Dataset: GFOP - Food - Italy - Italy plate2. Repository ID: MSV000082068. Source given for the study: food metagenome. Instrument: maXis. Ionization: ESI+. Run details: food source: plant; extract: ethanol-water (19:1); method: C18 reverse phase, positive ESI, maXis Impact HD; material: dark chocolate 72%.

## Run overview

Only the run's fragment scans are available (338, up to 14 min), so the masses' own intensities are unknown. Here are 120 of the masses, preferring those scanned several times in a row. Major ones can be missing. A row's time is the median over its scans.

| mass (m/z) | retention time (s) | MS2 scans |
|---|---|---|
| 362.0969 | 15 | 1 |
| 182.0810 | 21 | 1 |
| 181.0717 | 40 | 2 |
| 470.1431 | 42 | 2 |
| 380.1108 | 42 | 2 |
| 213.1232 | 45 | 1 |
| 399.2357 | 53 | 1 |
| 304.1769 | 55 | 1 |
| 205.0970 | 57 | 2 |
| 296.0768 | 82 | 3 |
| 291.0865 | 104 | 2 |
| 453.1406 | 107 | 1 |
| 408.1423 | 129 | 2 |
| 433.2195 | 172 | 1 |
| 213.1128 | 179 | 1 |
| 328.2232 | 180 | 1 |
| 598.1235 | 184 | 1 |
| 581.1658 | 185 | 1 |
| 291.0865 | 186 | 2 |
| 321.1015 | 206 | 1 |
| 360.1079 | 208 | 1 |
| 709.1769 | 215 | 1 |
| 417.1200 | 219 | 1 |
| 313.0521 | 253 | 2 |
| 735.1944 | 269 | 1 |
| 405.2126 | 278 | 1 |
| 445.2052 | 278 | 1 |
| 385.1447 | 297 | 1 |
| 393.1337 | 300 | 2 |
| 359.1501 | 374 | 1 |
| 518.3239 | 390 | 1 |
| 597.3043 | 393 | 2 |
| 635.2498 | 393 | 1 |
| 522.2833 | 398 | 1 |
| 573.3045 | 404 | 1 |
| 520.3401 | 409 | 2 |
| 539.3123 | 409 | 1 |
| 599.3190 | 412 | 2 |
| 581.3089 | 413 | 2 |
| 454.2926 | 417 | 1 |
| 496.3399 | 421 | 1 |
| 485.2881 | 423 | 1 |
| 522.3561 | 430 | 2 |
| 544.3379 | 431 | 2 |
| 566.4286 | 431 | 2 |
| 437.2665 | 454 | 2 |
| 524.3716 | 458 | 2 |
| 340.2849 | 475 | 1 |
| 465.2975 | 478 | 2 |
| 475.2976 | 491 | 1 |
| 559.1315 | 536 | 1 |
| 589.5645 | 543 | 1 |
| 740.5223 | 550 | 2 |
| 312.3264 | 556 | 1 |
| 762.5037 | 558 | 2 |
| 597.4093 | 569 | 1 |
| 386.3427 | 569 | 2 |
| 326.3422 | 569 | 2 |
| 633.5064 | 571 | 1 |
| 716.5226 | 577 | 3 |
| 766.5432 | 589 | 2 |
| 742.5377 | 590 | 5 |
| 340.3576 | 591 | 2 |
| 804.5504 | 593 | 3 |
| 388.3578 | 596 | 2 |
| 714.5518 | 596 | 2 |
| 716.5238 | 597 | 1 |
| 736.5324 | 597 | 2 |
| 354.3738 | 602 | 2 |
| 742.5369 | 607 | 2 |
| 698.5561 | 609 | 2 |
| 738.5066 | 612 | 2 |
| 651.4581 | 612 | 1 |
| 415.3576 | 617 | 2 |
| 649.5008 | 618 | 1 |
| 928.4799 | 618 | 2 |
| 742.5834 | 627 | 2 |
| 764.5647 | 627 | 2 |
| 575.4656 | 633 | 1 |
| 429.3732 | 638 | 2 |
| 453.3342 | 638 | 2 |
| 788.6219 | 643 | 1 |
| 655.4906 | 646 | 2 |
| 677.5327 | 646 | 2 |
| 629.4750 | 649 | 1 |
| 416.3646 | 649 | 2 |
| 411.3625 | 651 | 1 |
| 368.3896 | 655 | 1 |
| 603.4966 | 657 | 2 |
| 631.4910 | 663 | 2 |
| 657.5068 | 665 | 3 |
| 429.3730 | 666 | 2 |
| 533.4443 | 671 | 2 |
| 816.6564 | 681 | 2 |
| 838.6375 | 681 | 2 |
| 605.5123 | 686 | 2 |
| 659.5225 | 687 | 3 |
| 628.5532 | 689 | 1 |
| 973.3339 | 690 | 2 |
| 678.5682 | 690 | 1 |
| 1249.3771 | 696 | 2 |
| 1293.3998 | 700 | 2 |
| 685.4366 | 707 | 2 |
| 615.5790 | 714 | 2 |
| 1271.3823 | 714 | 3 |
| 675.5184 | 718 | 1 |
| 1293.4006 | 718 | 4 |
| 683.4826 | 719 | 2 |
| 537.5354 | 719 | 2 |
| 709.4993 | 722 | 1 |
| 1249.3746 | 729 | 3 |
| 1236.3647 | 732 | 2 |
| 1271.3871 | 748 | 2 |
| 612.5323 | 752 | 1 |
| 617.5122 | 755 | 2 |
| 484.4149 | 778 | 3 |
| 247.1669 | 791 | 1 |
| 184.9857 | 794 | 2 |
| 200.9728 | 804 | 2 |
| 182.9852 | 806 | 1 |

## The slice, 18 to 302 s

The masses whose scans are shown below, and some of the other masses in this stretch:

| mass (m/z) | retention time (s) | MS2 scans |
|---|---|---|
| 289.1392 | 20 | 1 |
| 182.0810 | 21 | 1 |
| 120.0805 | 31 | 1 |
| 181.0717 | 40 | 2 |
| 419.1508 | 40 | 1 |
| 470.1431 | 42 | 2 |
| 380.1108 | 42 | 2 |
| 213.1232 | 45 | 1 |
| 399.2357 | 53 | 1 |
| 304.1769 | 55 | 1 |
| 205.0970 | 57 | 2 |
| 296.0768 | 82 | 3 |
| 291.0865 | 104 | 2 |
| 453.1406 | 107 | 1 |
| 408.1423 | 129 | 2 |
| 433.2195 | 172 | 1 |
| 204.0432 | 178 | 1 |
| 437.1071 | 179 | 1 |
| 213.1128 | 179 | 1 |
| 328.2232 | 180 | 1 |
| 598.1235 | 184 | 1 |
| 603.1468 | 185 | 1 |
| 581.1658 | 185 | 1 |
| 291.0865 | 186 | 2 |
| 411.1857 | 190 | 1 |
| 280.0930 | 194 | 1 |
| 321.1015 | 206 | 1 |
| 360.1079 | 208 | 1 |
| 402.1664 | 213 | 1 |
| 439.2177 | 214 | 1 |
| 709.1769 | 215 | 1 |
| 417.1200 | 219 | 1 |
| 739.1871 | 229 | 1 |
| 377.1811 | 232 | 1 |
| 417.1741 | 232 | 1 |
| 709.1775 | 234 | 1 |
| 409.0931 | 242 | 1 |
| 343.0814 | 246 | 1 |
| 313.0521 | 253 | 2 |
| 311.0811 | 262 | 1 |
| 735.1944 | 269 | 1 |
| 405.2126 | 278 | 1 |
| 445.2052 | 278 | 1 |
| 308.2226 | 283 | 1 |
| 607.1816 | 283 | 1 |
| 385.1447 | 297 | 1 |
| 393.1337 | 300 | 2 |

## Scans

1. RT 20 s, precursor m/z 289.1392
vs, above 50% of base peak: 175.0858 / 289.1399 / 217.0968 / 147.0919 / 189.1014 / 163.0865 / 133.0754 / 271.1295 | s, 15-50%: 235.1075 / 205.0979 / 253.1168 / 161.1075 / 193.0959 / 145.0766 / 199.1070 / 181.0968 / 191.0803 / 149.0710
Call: Likely formula C12H20N2O6 ([M+H]+, ion C12H21N2O6+). (p = 1.00). Class: Diazines.
Possible structures for C12H20N2O6 [M+H]+ (probability):
  4-[6-(2,3,4-trihydroxybutyl)pyrazin-2-yl]butane-1,2,3-triol, OCC(O)C(O)Cc1cncc(CC(O)C(O)CO)n1 (0.09)
  4-[5-(2,3,4-trihydroxybutyl)pyrazin-2-yl]butane-1,2,3-triol, OCC(O)C(O)Cc1cnc(CC(O)C(O)CO)cn1 (in silico) (0.06)
  not listed (0.85)
Annotated peaks:
  289.1399: C12H21N2O6+ (precursor)
  271.1295: C12H19N2O5+
  235.1075: C12H15N2O3+
  217.0968: C12H13N2O2+
  199.1070: C9H15N2O3+
  193.0959: C10H13N2O2+
  189.1014: C11H13N2O+
  181.0968: C9H13N2O2+
  175.0858: C10H11N2O+
  163.0865: C9H11N2O+
  161.1075: C10H13N2+
  149.0710: C8H9N2O+
  147.0919: C9H11N2+
  145.0766: C9H9N2+
  133.0754: C8H9N2+

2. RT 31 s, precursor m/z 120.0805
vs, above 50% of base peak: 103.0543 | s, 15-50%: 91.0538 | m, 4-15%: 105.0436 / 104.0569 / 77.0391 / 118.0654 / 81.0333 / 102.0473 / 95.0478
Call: Ion formula C8H10N+; adduct and structure open. (p = 1.00).
Annotated peaks:
  103.0543: C8H7+
  91.0538: C7H7+
  77.0391: C6H5+

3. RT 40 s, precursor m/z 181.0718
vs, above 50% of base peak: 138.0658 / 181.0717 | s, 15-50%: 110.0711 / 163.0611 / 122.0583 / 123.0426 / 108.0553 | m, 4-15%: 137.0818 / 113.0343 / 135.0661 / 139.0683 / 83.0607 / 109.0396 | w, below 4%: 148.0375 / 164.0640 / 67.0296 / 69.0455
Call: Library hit: Theobromine; C7H8N4O2; [M+H]+; [nH]1c(=O)c2c(ncn2C)n(C)c1=O. Compound class: Imidazopyrimidines.
Annotated peaks:
  181.0717: C7H9N4O2+ (precursor)
  163.0611: C7H7N4O+
  138.0658: C6H8N3O+
  137.0818: C6H9N4+
  135.0661: C6H7N4+
  123.0426: C5H5N3O+•
  122.0583: C5H6N4+•
  113.0343: C4H5N2O2+
  110.0711: C5H8N3+
  109.0396: C5H5N2O+
  108.0553: C5H6N3+
  83.0607: C4H7N2+
  69.0455: C3H5N2+
  67.0296: C3H3N2+

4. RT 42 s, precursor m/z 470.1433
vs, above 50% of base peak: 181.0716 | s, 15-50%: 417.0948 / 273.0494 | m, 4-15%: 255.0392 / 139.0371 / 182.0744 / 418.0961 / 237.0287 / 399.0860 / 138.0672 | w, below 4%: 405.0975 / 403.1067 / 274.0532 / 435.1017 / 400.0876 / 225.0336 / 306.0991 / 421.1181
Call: No annotation.

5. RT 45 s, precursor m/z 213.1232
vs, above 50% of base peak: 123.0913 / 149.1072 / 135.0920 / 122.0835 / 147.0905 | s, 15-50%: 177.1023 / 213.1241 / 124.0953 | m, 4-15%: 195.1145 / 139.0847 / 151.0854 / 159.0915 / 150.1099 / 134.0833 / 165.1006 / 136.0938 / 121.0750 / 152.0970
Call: Likely formula C10H16N2O3 ([M+H]+, ion C10H17N2O3+). (p = 0.99). Class: Diazines.
Possible structures for C10H16N2O3 [M+H]+ (probability):
  4-(5,6-dimethylpyrazin-2-yl)butane-1,2,3-triol, Cc1ncc(CC(O)C(O)CO)nc1C (0.13)
  Cc1cnc(C)c(CC(O)C(O)CO)n1 (in silico) (0.06)
  Cc1cnc(CC(O)C(O)CO)c(C)n1 (in silico) (0.03)
  not listed (0.78)
Annotated peaks:
  213.1241: C10H17N2O3+ (precursor)
  177.1023: C10H13N2O+
  159.0915: C10H11N2+
  149.1072: C9H13N2+
  147.0905: C9H11N2+
  135.0920: C8H11N2+
  123.0913: C7H11N2+
  122.0835: C7H10N2+•
  121.0750: C7H9N2+

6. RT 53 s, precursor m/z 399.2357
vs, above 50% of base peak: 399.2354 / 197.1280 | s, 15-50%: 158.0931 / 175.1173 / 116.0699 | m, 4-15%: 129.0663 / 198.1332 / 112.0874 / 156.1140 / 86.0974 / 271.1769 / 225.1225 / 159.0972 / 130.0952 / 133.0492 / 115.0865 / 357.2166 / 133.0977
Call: Likely formula C17H30N6O5 ([M+H]+, ion C17H31N6O5+). (p = 0.96). Class: Polypeptides.
Possible structures for C17H30N6O5 [M+H]+ (probability):
  CC(C)CC(NC(=O)C1CCC(=O)N1)C(=O)NC(CCCN=C(N)N)C(=O)O (0.45)
  Pyroglutamylisoleucylarginine, CCC(C)C(NC(=O)C1CCC(=O)N1)C(=O)NC(CCCN=C(N)N)C(=O)O (0.12)
  not listed (0.43)
Annotated peaks:
  399.2354: C17H31N6O5+ (precursor)
  271.1769: C12H23N4O3+
  225.1225: C11H17N2O3+
  197.1280: C10H17N2O2+
  158.0931: C6H12N3O2+
  133.0977: C5H13N2O2+
  133.0492: C5H9O4+
  129.0663: C5H9N2O2+
  116.0699: C5H10NO2+
  115.0865: C5H11N2O+
  112.0874: C5H10N3+

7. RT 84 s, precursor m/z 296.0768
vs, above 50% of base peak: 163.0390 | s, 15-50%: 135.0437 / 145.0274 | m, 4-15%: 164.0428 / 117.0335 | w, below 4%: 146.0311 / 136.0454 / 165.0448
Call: Ion formula C13H14NO7+; adduct and structure open. (p = 1.00). Class: Carboxylic acids and derivatives.
Annotated peaks:
  163.0390: C9H7O3+
  145.0274: C9H5O2+
  135.0437: C8H7O2+
  117.0335: C8H5O+

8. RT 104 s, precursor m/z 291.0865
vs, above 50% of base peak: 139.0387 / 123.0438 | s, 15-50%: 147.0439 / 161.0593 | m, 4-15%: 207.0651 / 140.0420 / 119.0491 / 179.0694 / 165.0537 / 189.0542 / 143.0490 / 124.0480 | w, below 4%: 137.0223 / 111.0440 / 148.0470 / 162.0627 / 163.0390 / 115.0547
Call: Putatively epicatechin (C15H14O6, [M+H]+): Oc1cc(O)c2c(c1)OC(c1ccc(O)c(O)c1)C(O)C2 Could also be 3`,4,4`,5,7-Pentahydroxyflavan (Oc1cc(O)c2c(c1)OC(c1ccc(O)c(O)c1)CC2O). Compound class: Flavonoids.
Annotated peaks:
  207.0651: C11H11O4+
  189.0542: C11H9O3+
  179.0694: C10H11O3+
  165.0537: C9H9O3+
  163.0390: C9H7O3+
  161.0593: C10H9O2+
  147.0439: C9H7O2+
  143.0490: C10H7O+
  139.0387: C7H7O3+
  137.0223: C7H5O3+
  123.0438: C7H7O2+
  119.0491: C8H7O+
  115.0547: C9H7+
  111.0440: C6H7O2+

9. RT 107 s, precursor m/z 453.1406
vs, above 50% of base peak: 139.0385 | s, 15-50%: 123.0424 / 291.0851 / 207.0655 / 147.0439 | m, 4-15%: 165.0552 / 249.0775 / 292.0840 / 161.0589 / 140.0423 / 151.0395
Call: [M+H]+ of C21H24O11; a weak lead is Catechin 7-O-glucopyranoside, OCC1OC(Oc2cc(O)c3c(c2)OC(c2ccc(O)c(O)c2)C(O)C3)C(O)C(O)C1O or something close to it. (p = 0.50). Class: Flavonoids.
Annotated peaks:
  291.0851: C15H15O6+
  207.0655: C11H11O4+
  165.0552: C9H9O3+
  161.0589: C10H9O2+
  151.0395: C8H7O3+
  147.0439: C9H7O2+
  139.0385: C7H7O3+

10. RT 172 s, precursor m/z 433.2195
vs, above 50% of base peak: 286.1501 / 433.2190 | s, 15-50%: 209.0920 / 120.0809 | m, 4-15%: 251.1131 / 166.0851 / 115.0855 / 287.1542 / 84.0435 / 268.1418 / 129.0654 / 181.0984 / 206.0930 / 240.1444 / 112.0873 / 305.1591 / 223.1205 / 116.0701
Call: Likely formula C20H28N6O5 ([M+H]+, ion C20H29N6O5+). (p = 0.98). Class: Polypeptides.
Possible structures (probability):
  N=C(N)NCCCC(NC(=O)C1CCC(=O)N1)C(=O)NC(Cc1ccccc1)C(=O)O as [M+H]+ (in silico) (0.14)
  Glu-Arg-Phe, NC(N)=NCCCC(NC(=O)C(N)CCC(=O)O)C(=O)NC(Cc1ccccc1)C(=O)O as [M+H-H2O]+ (0.04)
  not listed (0.82)
Annotated peaks:
  433.2190: C20H29N6O5+ (precursor)
  305.1591: C15H21N4O3+
  286.1501: C11H20N5O4+
  251.1131: C11H15N4O3+
  240.1444: C10H18N5O2+
  209.0920: C10H13N2O3+
  206.0930: C10H12N3O2+
  129.0654: C5H9N2O2+
  120.0809: C8H10N+
  116.0701: C5H10NO2+
  112.0873: C5H10N3+
  84.0435: C4H6NO+

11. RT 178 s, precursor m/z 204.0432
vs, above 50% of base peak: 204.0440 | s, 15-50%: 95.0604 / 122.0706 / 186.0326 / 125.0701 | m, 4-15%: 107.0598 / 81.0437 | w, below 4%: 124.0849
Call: Likely formula C6H9N3O3S ([M+H]+, ion C6H10N3O3S+). (p = 0.90).
Annotated peaks:
  204.0440: C6H10N3O3S+ (precursor)
  186.0326: C6H8N3O2S+
  125.0701: C6H9N2O+
  122.0706: C6H8N3+
  107.0598: C6H7N2+
  95.0604: C5H7N2+
  81.0437: C4H5N2+

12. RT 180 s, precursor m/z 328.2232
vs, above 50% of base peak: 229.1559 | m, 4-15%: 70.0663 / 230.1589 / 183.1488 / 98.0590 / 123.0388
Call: Ion formula C16H30N3O4+; adduct and structure open. A better scan would help confirm this.

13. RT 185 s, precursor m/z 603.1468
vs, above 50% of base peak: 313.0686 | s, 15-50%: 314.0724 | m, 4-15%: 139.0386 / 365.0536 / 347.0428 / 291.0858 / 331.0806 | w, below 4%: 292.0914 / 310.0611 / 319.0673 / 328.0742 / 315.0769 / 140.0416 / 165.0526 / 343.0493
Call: Ion formula C30H28NaO12+; adduct and structure open. (p = 0.98). Class: Flavonoids.
Annotated peaks:
  331.0806: C17H15O7+
  313.0686: C15H14NaO6+
  291.0858: C15H15O6+
  139.0386: C7H7O3+

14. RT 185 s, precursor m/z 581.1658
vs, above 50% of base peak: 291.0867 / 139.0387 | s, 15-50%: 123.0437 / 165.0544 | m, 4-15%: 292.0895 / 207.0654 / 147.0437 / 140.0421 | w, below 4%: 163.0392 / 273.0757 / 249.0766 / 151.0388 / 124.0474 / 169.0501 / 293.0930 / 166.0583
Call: Ion formula C30H29O12+; adduct and structure open. (p = 1.00). Class: Flavonoids.
Annotated peaks:
  291.0867: C15H15O6+
  207.0654: C11H11O4+
  165.0544: C9H9O3+
  147.0437: C9H7O2+
  139.0387: C7H7O3+
  123.0437: C7H7O2+

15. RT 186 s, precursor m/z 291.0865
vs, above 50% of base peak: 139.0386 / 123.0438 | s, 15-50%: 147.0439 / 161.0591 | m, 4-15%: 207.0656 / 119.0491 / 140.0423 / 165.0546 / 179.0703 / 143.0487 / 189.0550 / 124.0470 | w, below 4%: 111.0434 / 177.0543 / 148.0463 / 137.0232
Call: Putatively epicatechin (C15H14O6, [M+H]+): Oc1cc(O)c2c(c1)OC(c1ccc(O)c(O)c1)C(O)C2 The isomer 3`,4,4`,5,7-Pentahydroxyflavan (Oc1cc(O)c2c(c1)OC(c1ccc(O)c(O)c1)CC2O) fits about as well. Belongs to Phenylpropanoids and polyketides > Flavonoids.
Annotated peaks:
  207.0656: C11H11O4+
  189.0550: C11H9O3+
  179.0703: C10H11O3+
  177.0543: C10H9O3+
  165.0546: C9H9O3+
  161.0591: C10H9O2+
  147.0439: C9H7O2+
  143.0487: C10H7O+
  139.0386: C7H7O3+
  137.0232: C7H5O3+
  123.0438: C7H7O2+
  119.0491: C8H7O+
  111.0434: C6H7O2+

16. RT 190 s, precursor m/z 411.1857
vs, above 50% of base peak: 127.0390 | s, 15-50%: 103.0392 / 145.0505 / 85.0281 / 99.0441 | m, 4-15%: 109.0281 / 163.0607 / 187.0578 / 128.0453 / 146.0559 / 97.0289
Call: Likely formula C17H30O11 ([M+H]+, ion C17H31O11+). (p = 0.97). Class: Saccharolipids.
Possible structures for C17H30O11 [M+H]+ (probability):
  CC(O)CC(C)OC1OC(COC(=O)CC(C)(O)CC(=O)O)C(O)C(O)C1O (in silico) (0.13)
  not listed (0.87)
Annotated peaks:
  163.0607: C6H11O5+
  127.0390: C6H7O3+
  109.0281: C6H5O2+
  103.0392: C4H7O3+
  99.0441: C5H7O2+
  97.0289: C5H5O2+
  85.0281: C4H5O2+

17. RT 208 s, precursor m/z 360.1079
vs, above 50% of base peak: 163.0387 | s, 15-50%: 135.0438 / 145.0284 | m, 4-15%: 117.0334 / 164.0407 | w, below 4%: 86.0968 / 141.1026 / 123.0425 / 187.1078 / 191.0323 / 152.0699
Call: Ion formula C18H18NO7+; adduct and structure open. (p = 1.00). Class: Carboxylic acids and derivatives.
Annotated peaks:
  163.0387: C9H7O3+
  145.0284: C9H5O2+
  135.0438: C8H7O2+
  117.0334: C8H5O+

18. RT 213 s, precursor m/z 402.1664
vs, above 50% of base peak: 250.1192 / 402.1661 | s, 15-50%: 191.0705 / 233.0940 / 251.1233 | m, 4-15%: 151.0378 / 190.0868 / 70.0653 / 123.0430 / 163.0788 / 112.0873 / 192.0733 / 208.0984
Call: Likely formula C20H23N3O6 ([M+H]+, ion C20H24N3O6+). (p = 0.79).
Annotated peaks:
  402.1661: C20H24N3O6+ (precursor)
  250.1192: C12H16N3O3+
  233.0940: C15H11N3+•
  191.0705: C11H11O3+
  190.0868: C11H12NO2+
  123.0430: C7H7O2+
  112.0873: C5H10N3+
  70.0653: C4H8N+

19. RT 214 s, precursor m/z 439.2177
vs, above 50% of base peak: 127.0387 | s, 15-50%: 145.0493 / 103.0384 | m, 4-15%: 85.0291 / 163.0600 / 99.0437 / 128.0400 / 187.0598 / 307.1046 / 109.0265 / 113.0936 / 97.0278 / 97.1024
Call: Likely formula C19H34O11 ([M+H]+, ion C19H35O11+). (p = 0.72). Class: Saccharolipids.
Annotated peaks:
  187.0598: C8H11O5+
  163.0600: C6H11O5+
  145.0493: C6H9O4+
  127.0387: C6H7O3+
  103.0384: C4H7O3+
  99.0437: C5H7O2+
  97.0278: C5H5O2+
  85.0291: C4H5O2+

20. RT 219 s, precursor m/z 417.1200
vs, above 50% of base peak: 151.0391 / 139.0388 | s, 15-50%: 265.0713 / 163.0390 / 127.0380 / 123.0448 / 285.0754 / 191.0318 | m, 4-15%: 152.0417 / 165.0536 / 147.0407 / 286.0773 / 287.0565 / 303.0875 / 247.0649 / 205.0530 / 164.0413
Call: Best ion formula, uncertain: C21H21O9+. (p = 0.66).
Annotated peaks:
  285.0754: C16H13O5+
  265.0713: C13H13O6+
  165.0536: C9H9O3+
  163.0390: C9H7O3+
  151.0391: C8H7O3+
  139.0388: C7H7O3+
  127.0380: C6H7O3+
  123.0448: C7H7O2+

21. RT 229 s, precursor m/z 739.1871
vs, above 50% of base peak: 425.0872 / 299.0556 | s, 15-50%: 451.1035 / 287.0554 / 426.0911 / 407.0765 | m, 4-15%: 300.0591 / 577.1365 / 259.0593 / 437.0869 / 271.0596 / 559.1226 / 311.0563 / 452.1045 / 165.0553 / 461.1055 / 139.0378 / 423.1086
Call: [M+H]+ of C36H34O17; a weak lead is OCC1OC(OC2C3c4c(O)cc(O)cc4OC2(c2ccc(O)c(O)c2)Oc2cc(O)c4c(c23)OC(c2ccc(O)c(O)c2)C(O)C4)C(O)C(O)C1O or something close to it. (p = 0.52). Class: Flavonoids.
Possible structures for C36H34O17 [M+H]+ (probability):
  OCC1OC(OC2C3c4c(O)cc(O)cc4OC2(c2ccc(O)c(O)c2)Oc2cc(O)c4c(c23)OC(c2ccc(O)c(O)c2)C(O)C4)C(O)C(O)C1O (0.13)
  OCC1OC(Oc2cc(O)c3c(c2)OC2(c4ccc(O)c(O)c4)Oc4cc(O)c5c(c4C3C2O)OC(c2ccc(O)c(O)c2)C(O)C5)C(O)C(O)C1O (in silico) (0.04)
  not listed (0.83)
Annotated peaks:
  559.1226: C30H23O11+
  461.1055: C22H21O11+
  451.1035: C24H19O9+
  437.0869: C23H17O9+
  425.0872: C22H17O9+
  423.1086: C23H19O8+
  407.0765: C22H15O8+
  299.0556: C16H11O6+
  287.0554: C15H11O6+
  271.0596: C15H11O5+
  259.0593: C14H11O5+
  165.0553: C9H9O3+

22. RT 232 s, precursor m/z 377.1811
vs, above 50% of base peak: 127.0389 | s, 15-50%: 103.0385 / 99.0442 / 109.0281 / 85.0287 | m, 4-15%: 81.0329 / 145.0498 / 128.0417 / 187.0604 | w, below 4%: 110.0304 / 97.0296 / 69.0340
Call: Ion formula C17H29O9+; adduct and structure open. (p = 0.93).
Possible structures for C17H30O10 [M+H-H2O]+ (probability):
  CCCC(C)OC1OC(COC(=O)CC(C)(O)CC(=O)O)C(O)C(O)C1O (0.11)
  not listed (0.89)
Annotated peaks:
  187.0604: C8H11O5+
  145.0498: C6H9O4+
  127.0389: C6H7O3+
  109.0281: C6H5O2+
  103.0385: C4H7O3+
  99.0442: C5H7O2+
  85.0287: C4H5O2+
  81.0329: C5H5O+

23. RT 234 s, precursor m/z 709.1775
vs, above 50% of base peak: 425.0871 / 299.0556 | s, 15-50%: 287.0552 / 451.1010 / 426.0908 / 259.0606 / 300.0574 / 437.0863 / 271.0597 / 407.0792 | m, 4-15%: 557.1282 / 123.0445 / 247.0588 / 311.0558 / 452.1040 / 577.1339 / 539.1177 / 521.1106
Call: Likely formula C35H32O16 ([M+H]+, ion C35H33O16+). (p = 0.92). Class: Flavonoids.
Possible structures for C35H32O16 [M+H]+ (probability):
  Epicatechin-(2alpha->7,4alpha->8)-epicatechin 3-arabinoside, Oc1cc(O)c2c(c1)OC1(c3ccc(O)c(O)c3)Oc3cc(O)c4c(c3C2C1OC1OCC(O)C(O)C1O)OC(c1ccc(O)c(O)c1)C(O)C4 (0.38)
  Oc1ccc(C2Oc3c(c(O)cc4c3C3c5c(O)cc(OC6OCC(O)C(O)C6O)cc5OC(c5ccc(O)c(O)c5)(O4)C3O)CC2O)cc1O (in silico) (0.05)
  not listed (0.57)
Annotated peaks:
  577.1339: C30H25O12+
  557.1282: C27H25O13+
  539.1177: C27H23O12+
  451.1010: C24H19O9+
  437.0863: C23H17O9+
  425.0871: C22H17O9+
  311.0558: C17H11O6+
  299.0556: C16H11O6+
  287.0552: C15H11O6+
  271.0597: C15H11O5+
  259.0606: C14H11O5+
  247.0588: C13H11O5+
  123.0445: C7H7O2+

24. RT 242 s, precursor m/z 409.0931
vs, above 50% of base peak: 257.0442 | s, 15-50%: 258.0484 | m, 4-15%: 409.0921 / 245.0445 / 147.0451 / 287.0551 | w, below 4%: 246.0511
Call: Likely formula C22H16O8 ([M+H]+, ion C22H17O8+). (p = 0.99). Class: Flavonoids.
Possible structures for C22H17O8 [M]+ (probability):
  Oc1cc(O)c2cc3c4c(c(O)cc3[o+]c2c1)CC(O)C(c1ccc(O)c(O)c1)O4 (0.14)
  not listed (0.86)
Annotated peaks:
  409.0921: C22H17O8+ (precursor)
  287.0551: C15H11O6+
  257.0442: C14H9O5+
  245.0445: C13H9O5+

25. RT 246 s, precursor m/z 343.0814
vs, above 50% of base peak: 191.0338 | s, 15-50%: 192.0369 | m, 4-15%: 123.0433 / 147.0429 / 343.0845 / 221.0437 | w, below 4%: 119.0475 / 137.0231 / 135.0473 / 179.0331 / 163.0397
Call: Likely formula C18H14O7 ([M+H]+, ion C18H15O7+). (p = 1.00). Class: Flavonoids.
Possible structures for C18H14O7 [M+H]+ (probability):
  O=c1ccc2c(O)cc3c(c2o1)CC(O)C(c1ccc(O)c(O)c1)O3 (0.14)
  Phyllocoumarin, O=c1ccc2c3c(c(O)cc2o1)CC(O)C(c1ccc(O)c(O)c1)O3 (0.10)
  not listed (0.76)
Annotated peaks:
  343.0845: C18H15O7+ (precursor)
  221.0437: C11H9O5+
  191.0338: C10H7O4+
  123.0433: C7H7O2+

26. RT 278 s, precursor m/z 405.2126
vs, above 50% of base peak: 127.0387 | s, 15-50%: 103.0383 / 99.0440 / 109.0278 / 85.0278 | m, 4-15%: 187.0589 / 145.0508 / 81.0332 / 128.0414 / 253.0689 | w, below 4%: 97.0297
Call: Best ion formula, uncertain: C19H33O9+. (p = 0.73).
Annotated peaks:
  187.0589: C8H11O5+
  127.0387: C6H7O3+
  109.0278: C6H5O2+
  103.0383: C4H7O3+
  99.0440: C5H7O2+
  85.0278: C4H5O2+
  81.0332: C5H5O+

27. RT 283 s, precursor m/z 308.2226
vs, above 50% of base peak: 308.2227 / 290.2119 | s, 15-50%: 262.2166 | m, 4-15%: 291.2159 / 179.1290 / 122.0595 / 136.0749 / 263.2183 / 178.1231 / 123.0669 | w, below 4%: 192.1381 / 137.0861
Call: Likely formula C18H29NO3 ([M+H]+, ion C18H30NO3+). (p = 1.00). Class: Pyridines and derivatives.
Annotated peaks:
  308.2227: C18H30NO3+ (precursor)
  290.2119: C18H28NO2+
  262.2166: C17H28NO+
  192.1381: C12H18NO+
  178.1231: C11H16NO+
  136.0749: C8H10NO+
  122.0595: C7H8NO+

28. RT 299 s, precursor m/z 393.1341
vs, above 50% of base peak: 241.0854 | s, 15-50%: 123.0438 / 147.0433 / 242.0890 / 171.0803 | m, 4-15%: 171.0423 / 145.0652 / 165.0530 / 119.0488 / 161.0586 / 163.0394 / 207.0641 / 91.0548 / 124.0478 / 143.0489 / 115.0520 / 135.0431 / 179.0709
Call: Likely formula C23H20O6 ([M+H]+, ion C23H21O6+). (p = 0.98).
Possible structures for C23H20O6 [M+H]+ (probability):
  Oc1ccc(C2Oc3c(C=Cc4ccccc4)c(O)cc(O)c3CC2O)cc1O (in silico) (0.17)
  not listed (0.83)
Annotated peaks:
  241.0854: C15H13O3+
  207.0641: C11H11O4+
  179.0709: C10H11O3+
  171.0803: C12H11O+
  163.0394: C9H7O3+
  161.0586: C10H9O2+
  147.0433: C9H7O2+
  145.0652: C10H9O+
  143.0489: C10H7O+
  135.0431: C8H7O2+
  123.0438: C7H7O2+
  119.0488: C8H7O+
  91.0548: C7H7+

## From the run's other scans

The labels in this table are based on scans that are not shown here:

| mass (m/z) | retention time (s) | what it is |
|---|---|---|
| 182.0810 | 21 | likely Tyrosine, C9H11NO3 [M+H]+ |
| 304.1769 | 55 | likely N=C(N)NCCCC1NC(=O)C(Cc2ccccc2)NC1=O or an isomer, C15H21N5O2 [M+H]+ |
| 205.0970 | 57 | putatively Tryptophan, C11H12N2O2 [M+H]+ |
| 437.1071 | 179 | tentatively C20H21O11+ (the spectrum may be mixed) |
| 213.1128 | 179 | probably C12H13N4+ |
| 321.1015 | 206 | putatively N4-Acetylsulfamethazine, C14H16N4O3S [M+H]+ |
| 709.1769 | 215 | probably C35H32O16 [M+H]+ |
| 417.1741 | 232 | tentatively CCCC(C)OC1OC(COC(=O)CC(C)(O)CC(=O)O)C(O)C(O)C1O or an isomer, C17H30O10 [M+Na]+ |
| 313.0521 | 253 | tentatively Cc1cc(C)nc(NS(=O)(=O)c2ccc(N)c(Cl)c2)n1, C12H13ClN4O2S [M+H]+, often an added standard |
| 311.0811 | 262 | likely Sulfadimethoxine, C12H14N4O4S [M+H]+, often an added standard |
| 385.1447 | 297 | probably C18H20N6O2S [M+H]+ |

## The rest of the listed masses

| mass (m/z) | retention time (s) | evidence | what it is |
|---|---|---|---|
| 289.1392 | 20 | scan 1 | probably C12H20N2O6 [M+H]+ |
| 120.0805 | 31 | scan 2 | C8H10N+ |
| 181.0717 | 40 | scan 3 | putatively Theobromine, C7H8N4O2 [M+H]+ |
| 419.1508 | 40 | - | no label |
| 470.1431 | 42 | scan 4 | no label |
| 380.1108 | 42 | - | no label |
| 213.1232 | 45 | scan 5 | probably C10H16N2O3 [M+H]+ |
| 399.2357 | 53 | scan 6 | probably C17H30N6O5 [M+H]+ |
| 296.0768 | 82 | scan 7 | C13H14NO7+ |
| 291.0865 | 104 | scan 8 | putatively epicatechin or an isomer, C15H14O6 [M+H]+ |
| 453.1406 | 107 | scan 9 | tentatively Catechin 7-O-glucopyranoside or an isomer, C21H24O11 [M+H]+ |
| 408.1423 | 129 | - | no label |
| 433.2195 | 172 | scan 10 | probably C20H28N6O5 [M+H]+ |
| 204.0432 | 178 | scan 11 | probably C6H9N3O3S [M+H]+ |
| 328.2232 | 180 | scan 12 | probably C16H30N3O4+ |
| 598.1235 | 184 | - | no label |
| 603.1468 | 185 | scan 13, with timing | probably [2M+Na]+ of the molecule that gives 291.0865 (putatively epicatechin or an isomer) |
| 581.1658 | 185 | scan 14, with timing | probably [2M+H]+ of the molecule that gives 291.0865 (putatively epicatechin or an isomer) |
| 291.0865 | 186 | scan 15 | putatively epicatechin or an isomer, C15H14O6 [M+H]+ |
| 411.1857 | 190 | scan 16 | probably C17H30O11 [M+H]+ |
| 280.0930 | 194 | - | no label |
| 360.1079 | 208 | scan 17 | C18H18NO7+ |
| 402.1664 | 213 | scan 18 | probably C20H23N3O6 [M+H]+ |
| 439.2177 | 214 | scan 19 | probably C19H34O11 [M+H]+ |
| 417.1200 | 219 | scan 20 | tentatively C21H21O9+ |
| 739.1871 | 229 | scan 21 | tentatively OCC1OC(OC2C3c4c(O)cc(O)cc4OC2(c2ccc(O)c(O)c2)Oc2cc(O)c4c(c23)OC(c2ccc(O)c(O)c2)C(O)C4)C(O)C(O)C1O or an isomer, C36H34O17 [M+H]+ |
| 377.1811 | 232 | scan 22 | C17H29O9+ |
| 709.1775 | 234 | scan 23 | probably C35H32O16 [M+H]+ |
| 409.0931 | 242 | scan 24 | probably C22H16O8 [M+H]+ |
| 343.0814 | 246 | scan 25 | probably C18H14O7 [M+H]+ |
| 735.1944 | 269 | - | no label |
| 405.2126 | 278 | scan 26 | tentatively C19H33O9+ |
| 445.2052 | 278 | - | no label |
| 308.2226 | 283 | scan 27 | probably C18H29NO3 [M+H]+ |
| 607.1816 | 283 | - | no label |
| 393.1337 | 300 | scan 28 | probably C23H20O6 [M+H]+ |

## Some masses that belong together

- At 186 s, 3 masses probably come from one molecule, putatively epicatechin or an isomer (C15H14O6): 291.0865 [M+H]+, 581.1658 [2M+H]+ and 603.1468 [2M+Na]+.